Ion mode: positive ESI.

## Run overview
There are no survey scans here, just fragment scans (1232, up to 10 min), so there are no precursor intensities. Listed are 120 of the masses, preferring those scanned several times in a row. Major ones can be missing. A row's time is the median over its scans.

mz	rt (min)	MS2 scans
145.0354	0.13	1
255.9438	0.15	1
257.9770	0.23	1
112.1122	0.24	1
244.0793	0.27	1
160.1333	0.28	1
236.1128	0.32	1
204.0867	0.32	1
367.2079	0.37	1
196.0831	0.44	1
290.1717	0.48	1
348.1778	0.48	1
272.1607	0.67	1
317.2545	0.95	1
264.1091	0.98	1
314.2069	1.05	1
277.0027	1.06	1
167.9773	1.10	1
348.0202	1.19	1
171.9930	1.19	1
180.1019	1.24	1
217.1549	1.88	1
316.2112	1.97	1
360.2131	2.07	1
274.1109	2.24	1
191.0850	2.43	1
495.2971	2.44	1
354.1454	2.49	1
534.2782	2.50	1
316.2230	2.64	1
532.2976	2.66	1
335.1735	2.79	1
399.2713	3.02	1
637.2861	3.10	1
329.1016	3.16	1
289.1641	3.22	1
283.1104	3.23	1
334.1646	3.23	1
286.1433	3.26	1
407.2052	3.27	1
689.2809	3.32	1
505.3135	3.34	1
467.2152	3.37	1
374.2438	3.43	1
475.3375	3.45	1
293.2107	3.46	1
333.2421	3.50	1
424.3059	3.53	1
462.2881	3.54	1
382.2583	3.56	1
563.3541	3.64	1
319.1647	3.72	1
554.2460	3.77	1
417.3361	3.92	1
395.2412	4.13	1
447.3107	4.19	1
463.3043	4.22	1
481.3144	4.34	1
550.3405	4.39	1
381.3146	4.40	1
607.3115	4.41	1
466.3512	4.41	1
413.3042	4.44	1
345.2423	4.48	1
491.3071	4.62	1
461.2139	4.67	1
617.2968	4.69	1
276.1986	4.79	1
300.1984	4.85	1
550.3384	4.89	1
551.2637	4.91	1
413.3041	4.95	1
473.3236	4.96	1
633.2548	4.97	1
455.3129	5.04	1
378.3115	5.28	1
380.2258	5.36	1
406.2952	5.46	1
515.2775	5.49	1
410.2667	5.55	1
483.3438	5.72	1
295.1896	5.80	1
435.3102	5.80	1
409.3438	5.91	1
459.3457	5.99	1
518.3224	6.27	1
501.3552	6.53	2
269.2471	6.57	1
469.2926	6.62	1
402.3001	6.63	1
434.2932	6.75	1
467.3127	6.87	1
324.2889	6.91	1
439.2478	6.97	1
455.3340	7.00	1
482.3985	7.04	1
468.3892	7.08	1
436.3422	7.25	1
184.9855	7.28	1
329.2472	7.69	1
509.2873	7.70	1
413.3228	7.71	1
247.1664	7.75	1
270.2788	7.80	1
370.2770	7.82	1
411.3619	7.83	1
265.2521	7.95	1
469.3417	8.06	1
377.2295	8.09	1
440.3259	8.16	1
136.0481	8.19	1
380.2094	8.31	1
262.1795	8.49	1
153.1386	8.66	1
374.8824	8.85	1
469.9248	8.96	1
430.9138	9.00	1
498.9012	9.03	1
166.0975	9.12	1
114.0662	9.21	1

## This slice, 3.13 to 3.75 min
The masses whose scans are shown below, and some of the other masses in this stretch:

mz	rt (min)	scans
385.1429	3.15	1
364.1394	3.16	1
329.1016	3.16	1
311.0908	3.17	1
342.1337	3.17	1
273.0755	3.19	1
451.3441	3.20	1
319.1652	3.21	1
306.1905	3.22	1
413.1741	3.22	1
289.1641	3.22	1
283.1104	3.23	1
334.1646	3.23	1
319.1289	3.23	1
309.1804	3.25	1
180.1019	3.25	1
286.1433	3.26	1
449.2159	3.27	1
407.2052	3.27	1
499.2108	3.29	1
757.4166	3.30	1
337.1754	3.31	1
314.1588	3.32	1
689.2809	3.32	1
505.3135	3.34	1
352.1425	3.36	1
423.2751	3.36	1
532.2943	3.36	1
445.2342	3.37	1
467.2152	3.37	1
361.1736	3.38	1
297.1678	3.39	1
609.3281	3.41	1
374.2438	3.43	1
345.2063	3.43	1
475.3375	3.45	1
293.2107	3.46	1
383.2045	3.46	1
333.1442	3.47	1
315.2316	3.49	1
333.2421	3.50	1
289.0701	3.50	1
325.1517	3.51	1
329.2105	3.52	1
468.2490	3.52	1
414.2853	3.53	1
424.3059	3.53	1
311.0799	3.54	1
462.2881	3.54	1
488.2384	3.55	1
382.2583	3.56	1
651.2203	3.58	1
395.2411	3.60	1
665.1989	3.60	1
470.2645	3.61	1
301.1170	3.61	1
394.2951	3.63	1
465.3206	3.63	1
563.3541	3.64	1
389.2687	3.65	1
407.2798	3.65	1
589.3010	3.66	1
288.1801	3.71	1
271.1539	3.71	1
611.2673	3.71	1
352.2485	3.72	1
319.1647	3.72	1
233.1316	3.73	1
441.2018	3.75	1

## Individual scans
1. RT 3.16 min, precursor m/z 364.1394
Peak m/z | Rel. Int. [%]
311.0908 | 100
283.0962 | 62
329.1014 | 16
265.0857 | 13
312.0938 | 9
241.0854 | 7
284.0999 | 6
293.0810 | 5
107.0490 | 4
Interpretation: Ion C18H22NO7+, likely [M+NH4]+ of C18H18O7; structure open.
Peak formulas, by exact mass: 329.1014 C18H17O6+ (loss of H2O + NH3); 311.0908 C18H15O5+ (loss of 2 H2O + NH3); 293.0810 C18H13O4+; 283.0962 C17H15O4+; 265.0857 C17H13O3+; 241.0854 C15H13O3+ (loss of C3H9NO4); 107.0490 C7H7O+

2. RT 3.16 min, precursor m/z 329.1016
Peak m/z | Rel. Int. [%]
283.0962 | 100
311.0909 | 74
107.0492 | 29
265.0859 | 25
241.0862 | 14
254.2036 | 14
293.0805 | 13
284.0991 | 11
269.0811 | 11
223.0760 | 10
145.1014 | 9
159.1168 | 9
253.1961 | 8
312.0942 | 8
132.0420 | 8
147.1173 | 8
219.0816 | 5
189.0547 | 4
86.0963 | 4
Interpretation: Elutes with scan 1, and the two masses fit one molecule, C18H18O7, as [M+NH4]+ there and [M+H-H2O]+ here. The ion is then C18H17O6+.
Peak formulas, by exact mass: 311.0909 C18H15O5+ (loss of H2O); 293.0805 C18H13O4+ (loss of 2 H2O); 283.0962 C17H15O4+ (loss of CH2O2); 269.0811 C16H13O4+ (loss of C2H4O2); 265.0859 C17H13O3+ (loss of CH2O2 + H2O); 241.0862 C15H13O3+ (loss of C3H4O3); 223.0760 C15H11O2+ (loss of C3H6O4); 219.0816 C16H11O+ (loss of C2H6O5); 189.0547 C11H9O3+ (loss of C7H8O3); 145.1014 C11H13+ (loss of C7H4O6); 107.0492 C7H7O+

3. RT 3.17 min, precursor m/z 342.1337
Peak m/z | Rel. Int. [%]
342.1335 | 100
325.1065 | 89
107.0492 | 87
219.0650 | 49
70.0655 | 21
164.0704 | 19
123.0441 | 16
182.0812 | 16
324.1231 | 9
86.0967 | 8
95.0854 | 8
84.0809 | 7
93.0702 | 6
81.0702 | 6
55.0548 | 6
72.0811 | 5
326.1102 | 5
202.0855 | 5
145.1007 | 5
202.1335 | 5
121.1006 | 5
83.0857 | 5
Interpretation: Composition C19H20NO5+; not identified further.
Peak formulas, by exact mass: 342.1335 C19H20NO5+ (precursor); 325.1065 C19H17O5+ (loss of NH3); 324.1231 C19H18NO4+ (loss of H2O); 219.0650 C12H11O4+ (loss of C7H9NO); 202.0855 C12H12NO2+ (loss of C7H8O3); 182.0812 C9H12NO3+ (loss of C10H8O2); 164.0704 C9H10NO2+ (loss of C10H10O3); 145.1007 C11H13+ (loss of C8H7NO5); 123.0441 C7H7O2+; 121.1006 C9H13+; 107.0492 C7H7O+; 95.0854 C7H11+; 93.0702 C7H9+; 86.0967 C5H12N+; 84.0809 C5H10N+; 83.0857 C6H11+; 81.0702 C6H9+; 72.0811 C4H10N+; 70.0655 C4H8N+; 55.0548 C4H7+

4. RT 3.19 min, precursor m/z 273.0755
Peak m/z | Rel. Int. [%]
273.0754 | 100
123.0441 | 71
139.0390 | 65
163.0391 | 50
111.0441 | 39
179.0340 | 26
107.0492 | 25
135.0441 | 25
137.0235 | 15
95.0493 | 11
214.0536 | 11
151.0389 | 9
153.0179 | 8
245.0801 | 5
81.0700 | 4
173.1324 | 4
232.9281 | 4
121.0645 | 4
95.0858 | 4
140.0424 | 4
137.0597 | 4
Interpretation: Ion C15H13O5+, likely [M+H]+ of C15H12O5; structure open.
Peak formulas, by exact mass: 273.0754 C15H13O5+ (precursor); 245.0801 C14H13O4+ (loss of CO); 179.0340 C9H7O4+ (loss of C6H6O); 163.0391 C9H7O3+ (loss of C6H6O2); 153.0179 C7H5O4+ (loss of C8H8O); 151.0389 C8H7O3+ (loss of C7H6O2); 139.0390 C7H7O3+ (loss of C8H6O2); 137.0597 C8H9O2+ (loss of C7H4O3); 137.0235 C7H5O3+ (loss of C8H8O2); 135.0441 C8H7O2+ (loss of C7H6O3); 123.0441 C7H7O2+ (loss of C8H6O3); 121.0645 C8H9O+ (loss of C7H4O4); 111.0441 C6H7O2+ (loss of C9H6O3); 107.0492 C7H7O+ (loss of C8H6O4); 95.0493 C6H7O+ (loss of C9H6O4)
Candidates for C15H12O5 [M+H]+, with the chance of each: BIDD:ER0071, O=C1c2c(O)cc(O)cc2OCC1c1ccc(O)cc1 (0.10); 6-Hydroxydihydrodaidzein, O=C1c2cc(O)c(O)cc2OCC1c1ccc(O)cc1 (0.06); 3',4',7-trihydroxyisoflavanone, O=C1c2ccc(O)cc2OCC1c1ccc(O)c(O)c1 (0.06); 5,7-dihydroxy-3-(4-hydroxyphenyl)-3,4-dihydrochromen-2-one, O=C1Oc2cc(O)cc(O)c2CC1c1ccc(O)cc1 (0.05); 6,7-dihydroxy-3-(4-hydroxyphenyl)-3,4-dihydrochromen-2-one, O=C1Oc2cc(O)c(O)cc2CC1c1ccc(O)cc1 (0.03); something else (0.70)

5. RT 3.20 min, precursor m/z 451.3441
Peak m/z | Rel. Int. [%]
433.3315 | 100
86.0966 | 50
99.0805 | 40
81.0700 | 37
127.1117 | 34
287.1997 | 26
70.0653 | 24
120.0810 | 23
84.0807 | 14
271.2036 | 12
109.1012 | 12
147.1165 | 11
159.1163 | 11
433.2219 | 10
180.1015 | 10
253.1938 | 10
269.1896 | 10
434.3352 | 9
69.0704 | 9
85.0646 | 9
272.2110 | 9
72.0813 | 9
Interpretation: Formula candidates: C28H43N4O+, score 0.58. If right, neutral C28H42N4O, [M+H]+. If C28H43N4O+: peaks explained: 433.3315 C28H41N4+, 269.1896 C19H25O+, 159.1163 C12H15+, 147.1165 C11H15+, 127.1117 C8H15O+, 120.0810 C8H10N+, 109.1012 C8H13+, 99.0805 C6H11O+, 86.0966 C5H12N+, 85.0646 C5H9O+, 84.0807 C5H10N+, 81.0700 C6H9+, 72.0813 C4H10N+, 70.0653 C4H8N+, 69.0704 C5H9+. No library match.

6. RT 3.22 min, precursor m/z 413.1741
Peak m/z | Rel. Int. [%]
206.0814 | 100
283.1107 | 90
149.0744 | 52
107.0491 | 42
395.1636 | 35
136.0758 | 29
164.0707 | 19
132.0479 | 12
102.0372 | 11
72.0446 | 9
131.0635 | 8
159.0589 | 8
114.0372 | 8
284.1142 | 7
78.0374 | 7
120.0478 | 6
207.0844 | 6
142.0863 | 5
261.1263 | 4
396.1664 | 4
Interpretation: Ion C19H29N2O6S+, likely [M+H]+ of C19H28N2O6S; structure open.
Peak formulas, by exact mass: 395.1636 C19H27N2O5S+ (loss of H2O); 283.1107 C13H19N2O3S+ (loss of C6H10O3); 261.1263 C11H21N2O3S+ (loss of C8H8O3); 206.0814 C11H12NO3+; 164.0707 C9H10NO2+; 159.0589 C6H11N2OS+; 149.0744 C5H13N2OS+; 142.0863 C7H12NO2+; 136.0758 C8H10NO+; 132.0479 C5H10NOS+; 131.0635 C5H11N2S+; 120.0478 C4H10NOS+; 114.0372 C5H8NS+; 107.0491 C7H7O+; 102.0372 C4H8NS+; 78.0374 C2H8NS+; 72.0446 C3H6NO+
Candidates for C19H28N2O6S [M+H]+, with the chance of each: CC(C)(CO)C(O)C(=O)NCCC(=O)NCCSC(=O)Cc1ccc(O)cc1 (in silico) (0.18); something else (0.82)

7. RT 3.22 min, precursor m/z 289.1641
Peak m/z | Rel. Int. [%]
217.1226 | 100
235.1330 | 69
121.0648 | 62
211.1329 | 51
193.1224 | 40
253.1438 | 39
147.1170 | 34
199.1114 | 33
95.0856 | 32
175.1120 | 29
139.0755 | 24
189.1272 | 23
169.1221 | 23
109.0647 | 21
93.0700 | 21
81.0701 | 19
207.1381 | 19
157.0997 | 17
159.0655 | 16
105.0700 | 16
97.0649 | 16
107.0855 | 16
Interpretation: Ion C14H25O6+, likely [M+H]+ of C14H24O6; structure open.
Peak formulas, by exact mass: 253.1438 C14H21O4+ (loss of 2 H2O); 235.1330 C14H19O3+ (loss of 3 H2O); 217.1226 C14H17O2+; 211.1329 C12H19O3+ (loss of C2H6O3); 207.1381 C13H19O2+; 199.1114 C14H15O+; 193.1224 C12H17O2+; 189.1272 C13H17O+; 175.1120 C12H15O+; 169.1221 C10H17O2+ (loss of C4H8O4); 159.0655 C7H11O4+ (loss of C7H14O2); 147.1170 C11H15+; 139.0755 C8H11O2+ (loss of C6H14O4); 121.0648 C8H9O+; 109.0647 C7H9O+ (loss of C7H16O5); 107.0855 C8H11+ (loss of C6H14O6); 105.0700 C8H9+; 97.0649 C6H9O+ (loss of C8H16O5); 95.0856 C7H11+ (loss of C7H14O6); 93.0700 C7H9+ (loss of C7H16O6); 81.0701 C6H9+
Candidates for C14H24O6 [M+H]+, with the chance of each: 3,10-dihydroxy-4,9-dimethyldodec-6-enedioic acid, CC(CC=CCC(C)C(O)CC(=O)O)C(O)CC(=O)O (0.30); something else (0.70)

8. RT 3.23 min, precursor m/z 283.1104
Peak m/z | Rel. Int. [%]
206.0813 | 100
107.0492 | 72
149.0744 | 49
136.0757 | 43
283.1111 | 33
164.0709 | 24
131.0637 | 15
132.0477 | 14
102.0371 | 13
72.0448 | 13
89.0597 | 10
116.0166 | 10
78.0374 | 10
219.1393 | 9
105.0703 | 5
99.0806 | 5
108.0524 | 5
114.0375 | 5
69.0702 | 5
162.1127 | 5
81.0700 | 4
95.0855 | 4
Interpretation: Ion C13H19N2O3S+, likely [M+H]+ of C13H18N2O3S; structure open.
Peak formulas, by exact mass: 283.1111 C13H19N2O3S+ (precursor); 206.0813 C11H12NO3+ (loss of C2H7NS); 164.0709 C9H10NO2+ (loss of C4H9NOS); 162.1127 C7H16NO3+ (loss of C6H3NS); 149.0744 C5H13N2OS+ (loss of C8H6O2); 136.0757 C8H10NO+ (loss of C5H9NO2S); 132.0477 C5H10NOS+ (loss of C8H9NO2); 131.0637 C5H11N2S+ (loss of C8H8O3); 116.0166 C4H6NOS+ (loss of C9H13NO2); 114.0375 C5H8NS+ (loss of C8H11NO3); 107.0492 C7H7O+ (loss of C6H12N2O2S); 105.0703 C8H9+ (loss of C5H10N2O3S); 102.0371 C4H8NS+ (loss of C9H11NO3); 99.0806 C6H11O+ (loss of C7H8N2O2S); 95.0855 C7H11+ (loss of C6H8N2O3S); 81.0700 C6H9+; 78.0374 C2H8NS+; 72.0448 C3H6NO+; 69.0702 C5H9+
Candidates for C13H18N2O3S [M+H]+, with the chance of each: O=C(CCN=C(O)Cc1ccc(O)cc1)NCCS (in silico) (0.12); something else (0.88)

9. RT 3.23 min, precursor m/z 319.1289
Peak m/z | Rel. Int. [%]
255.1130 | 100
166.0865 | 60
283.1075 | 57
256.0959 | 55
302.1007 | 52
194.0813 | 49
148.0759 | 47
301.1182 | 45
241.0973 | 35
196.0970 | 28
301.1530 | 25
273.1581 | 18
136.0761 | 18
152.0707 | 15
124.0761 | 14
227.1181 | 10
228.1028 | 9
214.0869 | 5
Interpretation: Ion C16H19N2O5+, likely [M+H]+ of C16H18N2O5; structure open.
Peak formulas, by exact mass: 301.1182 C16H17N2O4+ (loss of H2O); 283.1075 C16H15N2O3+ (loss of 2 H2O); 255.1130 C15H15N2O2+ (loss of CH2O2 + H2O); 241.0973 C14H13N2O2+ (loss of C2H6O3); 228.1028 C14H14NO2+ (loss of C2H5NO3); 227.1181 C14H15N2O+ (loss of C2H4O4); 214.0869 C13H12NO2+ (loss of C3H7NO3); 196.0970 C10H14NO3+ (loss of C6H5NO2); 194.0813 C10H12NO3+ (loss of C6H7NO2); 166.0865 C9H12NO2+ (loss of C7H7NO3); 152.0707 C8H10NO2+ (loss of C8H9NO3); 148.0759 C9H10NO+ (loss of C7H9NO4); 136.0761 C8H10NO+ (loss of C8H9NO4); 124.0761 C7H10NO+ (loss of C9H9NO4)
Candidates for C16H18N2O5 [M+H]+, with the chance of each: C=CC1=C(C)C(=O)NC1(O)C=C1NC(=O)C(CCC(=O)O)=C1C (0.10); C=CC1=C(C)C(O)(C=C2NC(=O)C(CCC(=O)O)=C2C)NC1=O (0.04); something else (0.86)

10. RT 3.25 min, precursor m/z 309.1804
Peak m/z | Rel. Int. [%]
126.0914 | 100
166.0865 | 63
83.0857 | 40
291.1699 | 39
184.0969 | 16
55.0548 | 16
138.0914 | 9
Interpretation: Ion formula probably C16H25N2O4+. This ion alone may not settle the call.
Peak formulas, by exact mass: 291.1699 C16H23N2O3+ (loss of H2O); 184.0969 C9H14NO3+ (loss of C7H11NO); 166.0865 C9H12NO2+ (loss of C7H13NO2); 138.0914 C8H12NO+ (loss of C8H13NO3); 126.0914 C7H12NO+ (loss of C9H13NO3); 83.0857 C6H11+; 55.0548 C4H7+

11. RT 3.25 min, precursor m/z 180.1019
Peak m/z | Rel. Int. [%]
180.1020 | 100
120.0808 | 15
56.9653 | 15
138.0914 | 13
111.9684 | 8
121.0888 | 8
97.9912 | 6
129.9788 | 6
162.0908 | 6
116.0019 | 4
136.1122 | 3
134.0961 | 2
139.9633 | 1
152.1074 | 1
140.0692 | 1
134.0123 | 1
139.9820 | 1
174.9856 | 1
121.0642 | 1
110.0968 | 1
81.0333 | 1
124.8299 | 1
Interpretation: Composition C10H14NO2+; not identified further.
Peak formulas, by exact mass: 180.1020 C10H14NO2+ (precursor); 162.0908 C10H12NO+ (loss of H2O); 152.1074 C9H14NO+ (loss of CO); 138.0914 C8H12NO+ (loss of C2H2O); 136.1122 C9H14N+ (loss of CO2); 134.0961 C9H12N+ (loss of CH2O2); 121.0888 C8H11N+•; 121.0642 C8H9O+ (loss of C2H5NO); 120.0808 C8H10N+ (loss of C2H4O2); 110.0968 C7H12N+ (loss of C3H2O2); 81.0333 C5H5O+ (loss of C5H9NO)

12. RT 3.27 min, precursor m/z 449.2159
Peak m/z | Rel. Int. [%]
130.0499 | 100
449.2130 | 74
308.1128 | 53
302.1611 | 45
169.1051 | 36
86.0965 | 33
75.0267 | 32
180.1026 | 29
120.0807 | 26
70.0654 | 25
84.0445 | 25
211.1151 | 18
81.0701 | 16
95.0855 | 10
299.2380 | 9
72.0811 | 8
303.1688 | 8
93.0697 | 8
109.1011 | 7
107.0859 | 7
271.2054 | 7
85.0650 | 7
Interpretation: By mass alone: 130.0499 C5H8NO3+, 120.0807 C8H10N+, 109.1011 C8H13+, 107.0859 C8H11+, 95.0855 C7H11+, 93.0697 C7H9+, 86.0965 C5H12N+, 85.0650 C5H9O+, 84.0445 C4H6NO+, 81.0701 C6H9+, 72.0811 C4H10N+, 70.0654 C4H8N+. Possible markers: 120.0807 (phenylalanine immonium), 86.0965 (leucine or isoleucine immonium), 84.0445 (glutamate or glutamine fragment). No formula scored well. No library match.

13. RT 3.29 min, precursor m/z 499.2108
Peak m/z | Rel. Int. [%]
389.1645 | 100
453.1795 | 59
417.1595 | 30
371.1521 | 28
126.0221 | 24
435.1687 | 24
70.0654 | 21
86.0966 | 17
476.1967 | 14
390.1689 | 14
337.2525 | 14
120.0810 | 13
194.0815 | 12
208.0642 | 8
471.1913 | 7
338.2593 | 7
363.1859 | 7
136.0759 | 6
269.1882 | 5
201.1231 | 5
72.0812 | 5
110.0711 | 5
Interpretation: By mass alone: 136.0759 C8H10NO+, 120.0810 C8H10N+, 86.0966 C5H12N+, 72.0812 C4H10N+, 70.0654 C4H8N+. Possible markers: 86.0966 (leucine or isoleucine immonium), 70.0654 (proline immonium). No formula scored well. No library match.

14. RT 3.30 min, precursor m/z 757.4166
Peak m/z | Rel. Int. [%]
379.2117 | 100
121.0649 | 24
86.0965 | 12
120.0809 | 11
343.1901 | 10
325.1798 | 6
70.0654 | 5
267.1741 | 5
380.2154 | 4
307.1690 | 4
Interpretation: The ion at 379.2117 would be the monomer if this is a proton-bound dimer. By mass alone: 121.0649 C8H9O+, 120.0809 C8H10N+, 86.0965 C5H12N+, 70.0654 C4H8N+. No formula scored well. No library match.

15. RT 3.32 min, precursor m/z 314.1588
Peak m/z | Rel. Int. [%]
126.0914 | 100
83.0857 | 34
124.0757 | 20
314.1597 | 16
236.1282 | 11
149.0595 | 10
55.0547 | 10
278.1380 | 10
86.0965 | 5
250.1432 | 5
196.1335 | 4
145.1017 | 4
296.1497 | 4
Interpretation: Composition C15H24NO6+; not identified further.
Peak formulas, by exact mass: 314.1597 C15H24NO6+ (precursor); 296.1497 C15H22NO5+ (loss of H2O); 278.1380 C15H20NO4+ (loss of 2 H2O); 250.1432 C14H20NO3+ (loss of CH2O2 + H2O); 236.1282 C13H18NO3+ (loss of C2H6O3); 196.1335 C11H18NO2+ (loss of C4H6O4); 149.0595 C9H9O2+ (loss of C6H15NO4); 145.1017 C11H13+ (loss of C4H11NO6); 126.0914 C7H12NO+ (loss of C8H12O5); 124.0757 C7H10NO+ (loss of C8H14O5); 86.0965 C5H12N+; 83.0857 C6H11+; 55.0547 C4H7+

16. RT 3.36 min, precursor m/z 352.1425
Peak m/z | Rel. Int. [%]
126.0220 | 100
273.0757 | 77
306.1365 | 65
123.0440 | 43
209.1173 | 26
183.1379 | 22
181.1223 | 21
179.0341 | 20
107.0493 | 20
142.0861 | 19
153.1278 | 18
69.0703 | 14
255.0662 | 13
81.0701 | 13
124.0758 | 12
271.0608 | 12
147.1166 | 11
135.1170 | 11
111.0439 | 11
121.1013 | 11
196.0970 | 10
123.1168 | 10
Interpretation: Ion C14H26NO7S+, likely [M+H]+ of C14H25NO7S; structure open.
Peak formulas, by exact mass: 306.1365 C13H24NO5S+ (loss of CH2O2); 209.1173 C12H17O3+; 196.0970 C10H14NO3+; 183.1379 C11H19O2+ (loss of C3H7NO5S); 181.1223 C11H17O2+ (loss of C3H9NO5S); 179.0341 C9H7O4+; 153.1278 C10H17O+ (loss of C4H9NO6S); 147.1166 C11H15+; 142.0861 C7H12NO2+; 135.1170 C10H15+; 126.0220 C2H8NO3S+; 124.0758 C7H10NO+; 123.1168 C9H15+; 123.0440 C7H7O2+; 121.1013 C9H13+; 111.0439 C6H7O2+; 107.0493 C7H7O+; 81.0701 C6H9+; 69.0703 C5H9+

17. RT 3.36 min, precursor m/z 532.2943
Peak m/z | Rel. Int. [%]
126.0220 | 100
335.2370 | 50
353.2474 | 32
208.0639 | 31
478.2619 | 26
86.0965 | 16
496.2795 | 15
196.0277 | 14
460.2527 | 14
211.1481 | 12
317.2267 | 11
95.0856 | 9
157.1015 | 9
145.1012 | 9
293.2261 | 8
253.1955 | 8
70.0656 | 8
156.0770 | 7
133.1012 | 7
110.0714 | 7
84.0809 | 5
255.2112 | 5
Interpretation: Ion C26H46NO8S+, likely [M+H]+ of C26H45NO8S; structure open.
Peak formulas, by exact mass: 478.2619 C26H40NO5S+ (loss of 3 H2O); 460.2527 C26H38NO4S+; 353.2474 C24H33O2+; 335.2370 C24H31O+; 317.2267 C24H29+; 255.2112 C19H27+; 253.1955 C19H25+; 211.1481 C16H19+; 208.0639 C7H14NO4S+; 196.0277 C5H10NO5S+; 157.1015 C12H13+; 145.1012 C11H13+; 133.1012 C10H13+; 126.0220 C2H8NO3S+; 95.0856 C7H11+; 86.0965 C5H12N+; 84.0809 C5H10N+; 70.0656 C4H8N+
Candidates for C26H45NO8S [M+H]+, with the chance of each: CC(CCC(=O)NCCS(=O)(=O)O)C1C(O)CC2C3C(O)C(O)C4CC(O)CCC4(C)C3CCC21C (in silico) (0.09); CC(CCC(=O)NCCS(=O)(=O)O)C1CCC2C3C(O)CC4C(O)C(O)CCC4(C)C3CC(O)C12C (0.07); CC(CCC(=O)NCCS(=O)(=O)O)C1CCC2(O)C3C(O)CC4CC(O)CC(O)C4(C)C3CCC12C (0.07); something else (0.77)

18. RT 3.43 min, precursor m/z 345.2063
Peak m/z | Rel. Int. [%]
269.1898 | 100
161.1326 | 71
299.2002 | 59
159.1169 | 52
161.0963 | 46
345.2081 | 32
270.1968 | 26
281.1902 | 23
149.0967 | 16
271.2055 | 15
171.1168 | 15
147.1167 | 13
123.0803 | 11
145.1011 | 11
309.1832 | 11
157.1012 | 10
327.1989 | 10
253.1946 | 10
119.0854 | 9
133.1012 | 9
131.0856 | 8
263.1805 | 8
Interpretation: Composition C21H29O4+; not identified further. Class: Steroids and steroid derivatives.
Peak formulas, by exact mass: 345.2081 C21H29O4+ (precursor); 299.2002 C20H27O2+ (loss of CH2O2); 281.1902 C20H25O+ (loss of CH2O2 + H2O); 271.2055 C19H27O+ (loss of C2H2O3); 270.1968 C19H26O+•; 269.1898 C19H25O+ (loss of C2H4O3); 263.1805 C20H23+; 253.1946 C19H25+ (loss of C2H4O4); 171.1168 C13H15+ (loss of C8H14O4); 161.1326 C12H17+ (loss of C9H12O4); 161.0963 C11H13O+ (loss of C10H16O3); 159.1169 C12H15+ (loss of C9H14O4); 157.1012 C12H13+ (loss of C9H16O4); 149.0967 C10H13O+ (loss of C11H16O3); 147.1167 C11H15+ (loss of C10H14O4); 145.1011 C11H13+; 133.1012 C10H13+; 131.0856 C10H11+; 123.0803 C8H11O+; 119.0854 C9H11+

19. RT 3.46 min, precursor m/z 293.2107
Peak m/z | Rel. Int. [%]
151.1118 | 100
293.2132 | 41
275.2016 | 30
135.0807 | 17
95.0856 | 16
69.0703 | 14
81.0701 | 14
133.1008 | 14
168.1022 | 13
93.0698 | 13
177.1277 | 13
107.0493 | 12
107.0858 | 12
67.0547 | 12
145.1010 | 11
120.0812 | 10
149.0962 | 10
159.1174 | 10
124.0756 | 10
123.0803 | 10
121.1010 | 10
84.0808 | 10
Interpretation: Precursor ion composition C18H29O3+; no structure assigned.
Peak formulas, by exact mass: 293.2132 C18H29O3+ (precursor); 275.2016 C18H27O2+ (loss of H2O); 177.1277 C12H17O+ (loss of C6H12O2); 159.1174 C12H15+ (loss of C6H14O3); 151.1118 C10H15O+ (loss of C8H14O2); 149.0962 C10H13O+ (loss of C8H16O2); 145.1010 C11H13+ (loss of C7H16O3); 135.0807 C9H11O+ (loss of C9H18O2); 133.1008 C10H13+ (loss of C8H16O3); 123.0803 C8H11O+ (loss of C10H18O2); 121.1010 C9H13+ (loss of C9H16O3); 107.0858 C8H11+ (loss of C10H18O3); 107.0493 C7H7O+ (loss of C11H22O2); 95.0856 C7H11+ (loss of C11H18O3); 93.0698 C7H9+; 81.0701 C6H9+; 69.0703 C5H9+; 67.0547 C5H7+

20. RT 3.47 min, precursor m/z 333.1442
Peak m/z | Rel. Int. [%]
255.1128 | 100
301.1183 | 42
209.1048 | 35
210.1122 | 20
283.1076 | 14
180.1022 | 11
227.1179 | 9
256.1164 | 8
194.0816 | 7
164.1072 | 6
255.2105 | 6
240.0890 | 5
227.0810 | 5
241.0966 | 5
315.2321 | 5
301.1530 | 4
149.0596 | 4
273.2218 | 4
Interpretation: Ion C17H21N2O5+, likely [M+H]+ of C17H20N2O5; structure open.
Peak formulas, by exact mass: 301.1183 C16H17N2O4+ (loss of CH4O); 283.1076 C16H15N2O3+; 255.1128 C15H15N2O2+ (loss of C2H6O3); 241.0966 C14H13N2O2+ (loss of C3H8O3); 227.1179 C14H15N2O+ (loss of C3H6O4); 227.0810 C13H11N2O2+ (loss of C4H10O3); 210.1122 C11H16NO3+ (loss of C6H5NO2); 209.1048 C11H15NO3+•; 194.0816 C10H12NO3+ (loss of C7H9NO2); 180.1022 C10H14NO2+ (loss of C7H7NO3); 164.1072 C10H14NO+ (loss of C7H7NO4); 149.0596 C9H9O2+ (loss of C8H12N2O3)

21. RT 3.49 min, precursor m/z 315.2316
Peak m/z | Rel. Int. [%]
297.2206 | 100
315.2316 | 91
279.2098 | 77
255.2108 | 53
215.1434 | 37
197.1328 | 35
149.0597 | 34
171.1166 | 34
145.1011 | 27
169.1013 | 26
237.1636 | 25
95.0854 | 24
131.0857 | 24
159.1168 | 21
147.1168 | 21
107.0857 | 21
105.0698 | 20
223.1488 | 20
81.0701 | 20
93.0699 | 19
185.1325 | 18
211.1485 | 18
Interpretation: Composition C21H31O2+; not identified further.
Peak formulas, by exact mass: 315.2316 C21H31O2+ (precursor); 297.2206 C21H29O+ (loss of H2O); 279.2098 C21H27+ (loss of 2 H2O); 255.2108 C19H27+ (loss of C2H4O2); 237.1636 C18H21+; 215.1434 C15H19O+ (loss of C6H12O); 211.1485 C16H19+ (loss of C5H12O2); 197.1328 C15H17+ (loss of C6H14O2); 185.1325 C14H17+ (loss of C7H14O2); 171.1166 C13H15+ (loss of C8H16O2); 169.1013 C13H13+ (loss of C8H18O2); 159.1168 C12H15+ (loss of C9H16O2); 149.0597 C9H9O2+ (loss of C12H22); 147.1168 C11H15+ (loss of C10H16O2); 145.1011 C11H13+ (loss of C10H18O2); 131.0857 C10H11+ (loss of C11H20O2); 107.0857 C8H11+; 105.0698 C8H9+; 95.0854 C7H11+; 93.0699 C7H9+; 81.0701 C6H9+

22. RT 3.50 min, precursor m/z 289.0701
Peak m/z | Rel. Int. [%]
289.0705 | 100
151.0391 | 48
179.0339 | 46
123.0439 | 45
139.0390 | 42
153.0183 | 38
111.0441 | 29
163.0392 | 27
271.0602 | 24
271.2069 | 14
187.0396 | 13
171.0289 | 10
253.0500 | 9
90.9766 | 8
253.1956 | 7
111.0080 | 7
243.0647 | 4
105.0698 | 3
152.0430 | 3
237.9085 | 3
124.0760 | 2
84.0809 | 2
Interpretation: Ion C15H13O6+, likely [M+H]+ of C15H12O6; structure open.
Peak formulas, by exact mass: 289.0705 C15H13O6+ (precursor); 271.0602 C15H11O5+ (loss of H2O); 253.0500 C15H9O4+ (loss of 2 H2O); 243.0647 C14H11O4+ (loss of CH2O2); 187.0396 C11H7O3+ (loss of C4H6O3); 179.0339 C9H7O4+ (loss of C6H6O2); 171.0289 C7H7O5+ (loss of C8H6O); 163.0392 C9H7O3+ (loss of C6H6O3); 153.0183 C7H5O4+ (loss of C8H8O2); 151.0391 C8H7O3+ (loss of C7H6O3); 139.0390 C7H7O3+ (loss of C8H6O3); 123.0439 C7H7O2+ (loss of C8H6O4); 111.0441 C6H7O2+ (loss of C9H6O4); 111.0080 C5H3O3+ (loss of C10H10O3); 105.0698 C8H9+ (loss of C7H4O6)

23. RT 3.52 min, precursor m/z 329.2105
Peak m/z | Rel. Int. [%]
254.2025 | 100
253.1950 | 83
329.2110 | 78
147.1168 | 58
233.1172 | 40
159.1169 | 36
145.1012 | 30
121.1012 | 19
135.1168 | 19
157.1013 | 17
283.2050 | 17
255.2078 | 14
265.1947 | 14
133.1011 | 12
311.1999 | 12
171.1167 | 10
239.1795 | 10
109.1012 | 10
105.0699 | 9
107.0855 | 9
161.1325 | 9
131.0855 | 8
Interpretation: Composition C21H29O3+; not identified further.
Peak formulas, by exact mass: 329.2110 C21H29O3+ (precursor); 311.1999 C21H27O2+ (loss of H2O); 283.2050 C20H27O+ (loss of CH2O2); 265.1947 C20H25+ (loss of CH2O2 + H2O); 254.2025 C19H26+•; 253.1950 C19H25+ (loss of C2H4O3); 239.1795 C18H23+ (loss of C3H6O3); 233.1172 C14H17O3+ (loss of C7H12); 171.1167 C13H15+ (loss of C8H14O3); 161.1325 C12H17+ (loss of C9H12O3); 159.1169 C12H15+ (loss of C9H14O3); 157.1013 C12H13+ (loss of C9H16O3); 147.1168 C11H15+ (loss of C10H14O3); 145.1012 C11H13+ (loss of C10H16O3); 135.1168 C10H15+ (loss of C11H14O3); 133.1011 C10H13+ (loss of C11H16O3); 131.0855 C10H11+ (loss of C11H18O3); 121.1012 C9H13+; 109.1012 C8H13+; 107.0855 C8H11+; 105.0699 C8H9+

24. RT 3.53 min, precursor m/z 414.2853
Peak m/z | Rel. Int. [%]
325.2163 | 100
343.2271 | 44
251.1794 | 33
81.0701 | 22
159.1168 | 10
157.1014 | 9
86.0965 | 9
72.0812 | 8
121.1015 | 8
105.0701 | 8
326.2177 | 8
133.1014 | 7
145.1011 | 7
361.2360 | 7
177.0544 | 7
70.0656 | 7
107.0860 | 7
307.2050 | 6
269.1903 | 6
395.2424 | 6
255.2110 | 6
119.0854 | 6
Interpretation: Ion C22H40NO6+, likely [M+NH4]+ of C22H36O6; structure open.
Peak formulas, by exact mass: 343.2271 C22H31O3+; 325.2163 C22H29O2+; 269.1903 C19H25O+; 255.2110 C19H27+; 251.1794 C19H23+; 177.0544 C10H9O3+; 159.1168 C12H15+; 157.1014 C12H13+; 145.1011 C11H13+; 133.1014 C10H13+; 121.1015 C9H13+; 119.0854 C9H11+; 107.0860 C8H11+; 105.0701 C8H9+; 81.0701 C6H9+

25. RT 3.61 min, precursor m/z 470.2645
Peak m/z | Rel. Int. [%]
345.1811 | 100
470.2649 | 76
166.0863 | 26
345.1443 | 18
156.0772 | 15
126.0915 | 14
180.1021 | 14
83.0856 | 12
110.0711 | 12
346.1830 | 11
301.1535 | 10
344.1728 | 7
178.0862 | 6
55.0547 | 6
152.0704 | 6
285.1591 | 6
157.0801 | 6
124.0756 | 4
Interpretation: Composition C26H36N3O5+; not identified further. May be an in-source fragment.
Peak formulas, by exact mass: 470.2649 C26H36N3O5+ (precursor); 345.1811 C19H25N2O4+ (loss of C7H11NO); 345.1443 C18H21N2O5+ (loss of C8H15N); 285.1591 C17H21N2O2+ (loss of C9H15NO3); 180.1021 C10H14NO2+; 178.0862 C10H12NO2+; 166.0863 C9H12NO2+; 156.0772 C6H10N3O2+; 152.0704 C8H10NO2+; 126.0915 C7H12NO+; 124.0756 C7H10NO+; 110.0711 C5H8N3+; 83.0856 C6H11+; 55.0547 C4H7+

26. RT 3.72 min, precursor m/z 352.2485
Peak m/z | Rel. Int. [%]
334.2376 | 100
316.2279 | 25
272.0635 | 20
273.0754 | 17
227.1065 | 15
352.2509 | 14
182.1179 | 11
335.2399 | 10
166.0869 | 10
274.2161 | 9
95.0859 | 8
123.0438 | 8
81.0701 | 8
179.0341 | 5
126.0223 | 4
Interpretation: Composition C20H34NO4+; not identified further.
Peak formulas, by exact mass: 352.2509 C20H34NO4+ (precursor); 334.2376 C20H32NO3+ (loss of H2O); 316.2279 C20H30NO2+ (loss of 2 H2O); 274.2161 C18H28NO+ (loss of C2H6O3); 182.1179 C10H16NO2+ (loss of C10H18O2); 179.0341 C9H7O4+; 166.0869 C9H12NO2+ (loss of C11H22O2); 123.0438 C7H7O2+; 95.0859 C7H11+; 81.0701 C6H9+

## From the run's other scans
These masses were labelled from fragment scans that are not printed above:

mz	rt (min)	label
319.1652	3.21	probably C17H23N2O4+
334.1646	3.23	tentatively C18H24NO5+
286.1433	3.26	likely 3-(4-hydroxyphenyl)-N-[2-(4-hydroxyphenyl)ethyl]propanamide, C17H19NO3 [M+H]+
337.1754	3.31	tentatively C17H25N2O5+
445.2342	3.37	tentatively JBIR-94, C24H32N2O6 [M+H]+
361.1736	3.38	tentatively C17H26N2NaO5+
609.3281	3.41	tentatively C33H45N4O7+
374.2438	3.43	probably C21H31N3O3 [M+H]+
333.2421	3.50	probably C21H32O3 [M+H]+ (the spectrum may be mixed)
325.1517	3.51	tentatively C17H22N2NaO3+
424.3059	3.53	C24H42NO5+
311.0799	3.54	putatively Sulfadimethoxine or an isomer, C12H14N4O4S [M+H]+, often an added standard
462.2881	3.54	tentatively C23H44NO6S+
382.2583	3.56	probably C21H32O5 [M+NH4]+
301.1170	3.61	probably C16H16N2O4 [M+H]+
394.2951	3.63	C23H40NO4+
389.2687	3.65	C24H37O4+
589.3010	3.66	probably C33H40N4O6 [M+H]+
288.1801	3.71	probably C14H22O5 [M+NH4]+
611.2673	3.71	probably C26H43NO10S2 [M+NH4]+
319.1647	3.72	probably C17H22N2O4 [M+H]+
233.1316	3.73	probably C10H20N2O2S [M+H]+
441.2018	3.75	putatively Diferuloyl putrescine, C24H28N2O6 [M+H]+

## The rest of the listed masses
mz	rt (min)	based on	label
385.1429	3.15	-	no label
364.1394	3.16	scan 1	probably C18H18O7 [M+NH4]+
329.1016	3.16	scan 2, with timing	probably [M+H-H2O]+ of the molecule that gives 364.1394 (C18H18O7)
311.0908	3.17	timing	probably [M+H-2H2O]+ of the molecule that gives 364.1394 (C18H18O7)
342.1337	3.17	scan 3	C19H20NO5+
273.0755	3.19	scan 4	probably C15H12O5 [M+H]+
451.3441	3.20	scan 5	no label
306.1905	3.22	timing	probably [M+NH4]+ of the molecule that gives 289.1641 (C14H24O6)
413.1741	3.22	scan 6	probably C19H28N2O6S [M+H]+
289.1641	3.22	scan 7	probably C14H24O6 [M+H]+
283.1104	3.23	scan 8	probably C13H18N2O3S [M+H]+
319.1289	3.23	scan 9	probably C16H18N2O5 [M+H]+
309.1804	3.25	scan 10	tentatively C16H25N2O4+
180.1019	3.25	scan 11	C10H14NO2+
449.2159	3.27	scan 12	no label
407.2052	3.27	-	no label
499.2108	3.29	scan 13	no label
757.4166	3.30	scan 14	no label
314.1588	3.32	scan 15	C15H24NO6+
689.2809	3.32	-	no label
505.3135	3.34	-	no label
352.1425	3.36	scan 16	probably C14H25NO7S [M+H]+
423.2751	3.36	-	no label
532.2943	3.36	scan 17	probably C26H45NO8S [M+H]+
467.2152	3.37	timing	probably [M+Na]+ of the molecule that gives 445.2342 (tentatively JBIR-94)
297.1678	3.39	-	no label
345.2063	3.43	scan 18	C21H29O4+
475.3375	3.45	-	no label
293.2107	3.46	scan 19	C18H29O3+
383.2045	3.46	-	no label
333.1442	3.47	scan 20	probably C17H20N2O5 [M+H]+
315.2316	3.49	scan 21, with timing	probably [M+H-H2O]+ of the molecule that gives 333.2421 (C21H32O3)
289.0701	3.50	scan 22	probably C15H12O6 [M+H]+
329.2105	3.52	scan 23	C21H29O3+
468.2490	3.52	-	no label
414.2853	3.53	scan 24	probably C22H36O6 [M+NH4]+
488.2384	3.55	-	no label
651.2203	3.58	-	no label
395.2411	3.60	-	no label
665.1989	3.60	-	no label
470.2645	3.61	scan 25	probably C26H36N3O5+
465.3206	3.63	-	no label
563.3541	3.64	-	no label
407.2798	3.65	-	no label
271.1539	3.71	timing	probably [M+H]+ of the molecule that gives 288.1801 (C14H22O5)
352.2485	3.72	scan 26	C20H34NO4+

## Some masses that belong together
- At 3.16 min, 3 masses probably come from one molecule, C18H18O7: 364.1394 [M+NH4]+, 329.1016 [M+H-H2O]+ and 311.0908 [M+H-2H2O]+.
- At 3.22 min, 2 masses probably come from one molecule, C14H24O6: 289.1641 [M+H]+ and 306.1905 [M+NH4]+.
- At 3.37 min, 2 masses probably come from one molecule, tentatively JBIR-94 (C24H32N2O6): 445.2342 [M+H]+ and 467.2152 [M+Na]+.
- At 3.50 min, 2 masses probably come from one molecule, C21H32O3: 333.2421 [M+H]+ and 315.2316 [M+H-H2O]+.
- At 3.71 min, 2 masses probably come from one molecule, C14H22O5: 288.1801 [M+NH4]+ and 271.1539 [M+H]+.